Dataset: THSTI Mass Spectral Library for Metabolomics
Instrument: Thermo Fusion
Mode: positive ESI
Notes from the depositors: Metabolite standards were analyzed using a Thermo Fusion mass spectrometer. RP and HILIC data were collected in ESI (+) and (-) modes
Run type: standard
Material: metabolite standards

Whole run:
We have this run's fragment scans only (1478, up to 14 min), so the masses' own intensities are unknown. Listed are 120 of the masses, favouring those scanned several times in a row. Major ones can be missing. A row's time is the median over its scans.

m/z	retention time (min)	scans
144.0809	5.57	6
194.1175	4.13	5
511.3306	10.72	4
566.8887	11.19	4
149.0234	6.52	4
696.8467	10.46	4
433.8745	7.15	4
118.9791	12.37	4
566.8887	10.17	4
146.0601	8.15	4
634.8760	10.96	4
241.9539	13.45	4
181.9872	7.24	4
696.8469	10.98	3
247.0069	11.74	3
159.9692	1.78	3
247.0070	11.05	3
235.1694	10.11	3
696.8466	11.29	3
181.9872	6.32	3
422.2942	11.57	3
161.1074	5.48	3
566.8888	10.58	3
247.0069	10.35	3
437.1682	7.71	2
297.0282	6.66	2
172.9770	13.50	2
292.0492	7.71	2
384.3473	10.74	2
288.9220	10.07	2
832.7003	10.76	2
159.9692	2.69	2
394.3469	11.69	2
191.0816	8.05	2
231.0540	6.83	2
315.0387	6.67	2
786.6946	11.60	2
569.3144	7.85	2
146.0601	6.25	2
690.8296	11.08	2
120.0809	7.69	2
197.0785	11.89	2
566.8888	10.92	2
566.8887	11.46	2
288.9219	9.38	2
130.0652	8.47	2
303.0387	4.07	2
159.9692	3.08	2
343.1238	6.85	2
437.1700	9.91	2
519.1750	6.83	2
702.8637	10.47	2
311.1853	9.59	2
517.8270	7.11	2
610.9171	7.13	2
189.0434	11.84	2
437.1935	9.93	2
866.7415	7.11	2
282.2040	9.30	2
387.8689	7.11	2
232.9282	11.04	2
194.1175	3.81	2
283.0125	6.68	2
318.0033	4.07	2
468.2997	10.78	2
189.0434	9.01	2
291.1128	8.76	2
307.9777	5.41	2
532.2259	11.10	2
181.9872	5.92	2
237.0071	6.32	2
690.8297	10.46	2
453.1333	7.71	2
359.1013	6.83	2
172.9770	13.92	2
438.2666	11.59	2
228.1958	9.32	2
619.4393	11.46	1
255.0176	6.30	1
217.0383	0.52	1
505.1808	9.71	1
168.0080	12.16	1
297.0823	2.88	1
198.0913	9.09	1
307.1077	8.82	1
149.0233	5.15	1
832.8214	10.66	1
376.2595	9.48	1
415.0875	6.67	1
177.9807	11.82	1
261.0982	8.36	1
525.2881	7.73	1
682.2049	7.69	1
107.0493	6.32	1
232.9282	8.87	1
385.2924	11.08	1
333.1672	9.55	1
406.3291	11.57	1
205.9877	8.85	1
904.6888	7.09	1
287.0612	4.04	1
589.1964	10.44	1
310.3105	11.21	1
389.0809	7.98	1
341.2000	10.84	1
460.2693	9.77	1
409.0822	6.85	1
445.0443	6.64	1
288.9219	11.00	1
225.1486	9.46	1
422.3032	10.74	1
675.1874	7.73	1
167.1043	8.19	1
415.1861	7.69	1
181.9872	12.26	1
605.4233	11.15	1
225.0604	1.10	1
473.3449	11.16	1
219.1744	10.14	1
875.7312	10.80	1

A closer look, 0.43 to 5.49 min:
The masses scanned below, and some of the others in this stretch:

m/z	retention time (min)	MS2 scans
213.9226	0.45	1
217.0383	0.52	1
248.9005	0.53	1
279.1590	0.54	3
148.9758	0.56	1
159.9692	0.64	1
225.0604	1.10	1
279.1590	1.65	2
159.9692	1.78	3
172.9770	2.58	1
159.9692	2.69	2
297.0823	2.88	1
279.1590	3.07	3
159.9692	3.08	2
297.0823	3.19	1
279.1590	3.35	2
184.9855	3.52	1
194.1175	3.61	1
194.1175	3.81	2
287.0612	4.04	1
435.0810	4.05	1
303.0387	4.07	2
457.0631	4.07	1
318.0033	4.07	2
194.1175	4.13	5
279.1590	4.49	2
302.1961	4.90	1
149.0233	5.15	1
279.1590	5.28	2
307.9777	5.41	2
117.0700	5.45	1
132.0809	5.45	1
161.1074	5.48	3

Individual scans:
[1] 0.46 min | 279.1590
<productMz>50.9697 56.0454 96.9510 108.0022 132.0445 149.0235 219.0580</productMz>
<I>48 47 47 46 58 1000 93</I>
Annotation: C16H23O4+; most likely C16H22O4 as [M+H]+. No structure assigned. Class: Benzene and substituted derivatives.
Chance of each structure for C16H22O4 [M+H]+: Octyl hydrogen phthalate, CCCCCCCCOC(=O)c1ccccc1C(=O)O (0.21); Diisobutyl phthalate, CC(C)COC(=O)c1ccccc1C(=O)OCC(C)C (0.07); Dibutyl phthalate, CCCCOC(=O)c1ccccc1C(=O)OCCCC (0.07); 2-Methyl butyl propyl phthalate, CCCOC(=O)c1ccccc1C(=O)OCC(C)CC (0.03); none of these (0.62)
Assigned peaks: m/z 149.0235 C8H5O3+

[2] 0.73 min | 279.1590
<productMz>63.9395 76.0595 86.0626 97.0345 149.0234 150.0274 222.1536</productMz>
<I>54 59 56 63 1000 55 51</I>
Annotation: C16H23O4+; most likely C16H22O4 as [M+H]+. No structure assigned. Class: Benzene and substituted derivatives.
Assigned peaks: m/z 149.0234 C8H5O3+

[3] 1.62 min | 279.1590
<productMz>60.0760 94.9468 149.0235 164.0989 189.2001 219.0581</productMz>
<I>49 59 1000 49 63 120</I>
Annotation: C16H23O4+; most likely C16H22O4 as [M+H]+. No structure assigned. Class: Benzene and substituted derivatives.
Assigned peaks: m/z 149.0235 C8H5O3+

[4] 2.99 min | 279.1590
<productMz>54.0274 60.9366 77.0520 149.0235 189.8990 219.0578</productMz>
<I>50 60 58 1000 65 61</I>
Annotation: C16H23O4+; most likely C16H22O4 as [M+H]+. No structure assigned. Class: Benzene and substituted derivatives.
Chance of each structure for C16H22O4 [M+H]+: Diisobutyl phthalate, CC(C)COC(=O)c1ccccc1C(=O)OCC(C)C (0.25); Dibutyl phthalate, CCCCOC(=O)c1ccccc1C(=O)OCCCC (0.07); Octyl hydrogen phthalate, CCCCCCCCOC(=O)c1ccccc1C(=O)O (0.07); 2-Methyl butyl propyl phthalate, CCCOC(=O)c1ccccc1C(=O)OCC(C)CC (0.03); none of these (0.58)
Assigned peaks: m/z 149.0235 C8H5O3+

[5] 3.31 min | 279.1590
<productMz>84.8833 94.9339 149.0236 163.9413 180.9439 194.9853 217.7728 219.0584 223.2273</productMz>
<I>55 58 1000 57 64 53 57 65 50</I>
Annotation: C16H23O4+; most likely C16H22O4 as [M+H]+. No structure assigned. Class: Benzene and substituted derivatives.
Assigned peaks: m/z 149.0236 C8H5O3+

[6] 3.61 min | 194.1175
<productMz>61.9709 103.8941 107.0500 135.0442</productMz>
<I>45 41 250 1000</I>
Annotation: Ion formula C11H16NO2+; adduct and structure open.
Assigned peaks: m/z 135.0442 C8H7O2+; m/z 107.0500 C7H7O+

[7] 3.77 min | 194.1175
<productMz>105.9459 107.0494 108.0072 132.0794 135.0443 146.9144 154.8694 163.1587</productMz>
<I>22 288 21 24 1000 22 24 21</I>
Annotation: Ion formula C11H16NO2+; adduct and structure open.
Assigned peaks: m/z 135.0443 C8H7O2+; m/z 107.0494 C7H7O+

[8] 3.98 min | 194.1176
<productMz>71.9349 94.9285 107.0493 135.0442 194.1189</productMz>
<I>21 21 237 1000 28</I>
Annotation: Ion formula C11H16NO2+; adduct and structure open.
Assigned peaks: m/z 194.1189 precursor; m/z 135.0442 C8H7O2+; m/z 107.0493 C7H7O+

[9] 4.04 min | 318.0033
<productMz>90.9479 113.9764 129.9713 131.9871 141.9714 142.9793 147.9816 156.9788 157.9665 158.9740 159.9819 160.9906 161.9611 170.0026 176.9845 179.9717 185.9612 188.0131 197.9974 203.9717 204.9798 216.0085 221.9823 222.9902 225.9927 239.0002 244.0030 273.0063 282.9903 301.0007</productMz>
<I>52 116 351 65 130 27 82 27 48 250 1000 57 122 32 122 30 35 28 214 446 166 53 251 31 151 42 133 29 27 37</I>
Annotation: Likely inorganic or metal-containing ion.

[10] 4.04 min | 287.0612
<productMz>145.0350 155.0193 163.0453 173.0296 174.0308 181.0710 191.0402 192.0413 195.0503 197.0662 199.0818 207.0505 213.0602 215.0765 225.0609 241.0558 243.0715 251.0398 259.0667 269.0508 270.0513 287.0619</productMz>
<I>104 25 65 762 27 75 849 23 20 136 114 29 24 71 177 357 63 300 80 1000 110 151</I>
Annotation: Precursor loses H2O to 269.0508, 2 H2O to 251.0398, CH2O2 to 241.0558.

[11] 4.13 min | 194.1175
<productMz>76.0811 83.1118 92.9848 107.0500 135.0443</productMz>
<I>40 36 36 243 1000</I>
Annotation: Ion formula C11H16NO2+; adduct and structure open.
Assigned peaks: m/z 135.0443 C8H7O2+; m/z 107.0500 C7H7O+

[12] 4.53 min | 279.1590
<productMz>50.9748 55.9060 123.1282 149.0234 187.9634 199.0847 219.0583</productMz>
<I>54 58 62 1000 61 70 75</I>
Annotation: C16H23O4+; most likely C16H22O4 as [M+H]+. No structure assigned. Class: Benzene and substituted derivatives.
Chance of each structure for C16H22O4 [M+H]+: Octyl hydrogen phthalate, CCCCCCCCOC(=O)c1ccccc1C(=O)O (0.22); Dibutyl phthalate, CCCCOC(=O)c1ccccc1C(=O)OCCCC (0.07); Diisobutyl phthalate, CC(C)COC(=O)c1ccccc1C(=O)OCC(C)C (0.06); 2-Methyl butyl propyl phthalate, CCCOC(=O)c1ccccc1C(=O)OCC(C)CC (0.03); none of these (0.62)
Assigned peaks: m/z 149.0234 C8H5O3+

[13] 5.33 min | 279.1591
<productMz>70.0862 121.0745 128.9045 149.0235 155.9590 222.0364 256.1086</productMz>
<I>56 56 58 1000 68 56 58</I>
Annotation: C16H23O4+; most likely C16H22O4 as [M+H]+. No structure assigned. Class: Benzene and substituted derivatives.
Assigned peaks: m/z 149.0235 C8H5O3+

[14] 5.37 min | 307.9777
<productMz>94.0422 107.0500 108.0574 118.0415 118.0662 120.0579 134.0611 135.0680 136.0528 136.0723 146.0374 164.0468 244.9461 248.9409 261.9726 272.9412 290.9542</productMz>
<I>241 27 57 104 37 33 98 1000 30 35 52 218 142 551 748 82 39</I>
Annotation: Likely metal adduct ion.

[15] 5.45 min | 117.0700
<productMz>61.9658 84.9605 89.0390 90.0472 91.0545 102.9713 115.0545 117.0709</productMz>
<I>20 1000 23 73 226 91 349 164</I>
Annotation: Ion formula probably C9H9+. This spectrum alone may not be enough to confirm it. Much of the strong signal is not assigned to this ion.

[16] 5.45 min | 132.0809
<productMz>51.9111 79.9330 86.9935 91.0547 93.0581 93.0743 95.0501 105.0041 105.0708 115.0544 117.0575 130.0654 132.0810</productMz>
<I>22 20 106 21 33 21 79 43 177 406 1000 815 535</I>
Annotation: Ion formula C9H10N+; adduct and structure open.
Assigned peaks: m/z 132.0810 precursor; m/z 117.0575 C8H7N+•; m/z 115.0544 C9H7+; m/z 105.0708 C8H9+

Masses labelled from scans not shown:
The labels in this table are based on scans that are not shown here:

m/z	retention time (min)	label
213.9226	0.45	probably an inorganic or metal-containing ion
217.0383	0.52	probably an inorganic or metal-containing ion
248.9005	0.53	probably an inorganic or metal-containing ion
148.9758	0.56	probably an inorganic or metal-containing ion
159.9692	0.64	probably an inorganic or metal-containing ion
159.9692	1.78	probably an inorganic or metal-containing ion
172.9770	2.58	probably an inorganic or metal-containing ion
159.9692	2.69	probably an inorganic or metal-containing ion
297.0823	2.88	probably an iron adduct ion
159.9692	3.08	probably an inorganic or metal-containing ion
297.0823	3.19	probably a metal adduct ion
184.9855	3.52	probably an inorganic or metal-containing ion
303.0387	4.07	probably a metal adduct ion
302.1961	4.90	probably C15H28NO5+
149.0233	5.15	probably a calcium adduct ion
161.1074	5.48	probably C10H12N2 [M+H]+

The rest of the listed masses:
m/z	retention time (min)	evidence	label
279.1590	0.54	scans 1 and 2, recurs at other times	probably C16H22O4 [M+H]+ (perhaps background, or a peak's tail)
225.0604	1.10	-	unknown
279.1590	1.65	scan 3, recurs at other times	probably C16H22O4 [M+H]+ (perhaps background, or a peak's tail)
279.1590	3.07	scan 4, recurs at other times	probably C16H22O4 [M+H]+ (perhaps background, or a peak's tail)
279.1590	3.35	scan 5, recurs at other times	probably C16H22O4 [M+H]+ (perhaps background, or a peak's tail)
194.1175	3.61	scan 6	C11H16NO2+
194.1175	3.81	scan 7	C11H16NO2+
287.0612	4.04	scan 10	unknown
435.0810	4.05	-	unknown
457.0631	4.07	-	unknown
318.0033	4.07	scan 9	probably an inorganic or metal-containing ion
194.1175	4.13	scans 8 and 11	C11H16NO2+
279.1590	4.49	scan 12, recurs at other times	probably C16H22O4 [M+H]+ (perhaps background, or a peak's tail)
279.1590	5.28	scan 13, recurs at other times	probably C16H22O4 [M+H]+ (perhaps background, or a peak's tail)
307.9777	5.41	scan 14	probably a metal adduct ion
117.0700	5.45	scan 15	tentatively C9H9+ (the spectrum may be mixed)
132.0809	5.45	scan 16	C9H10N+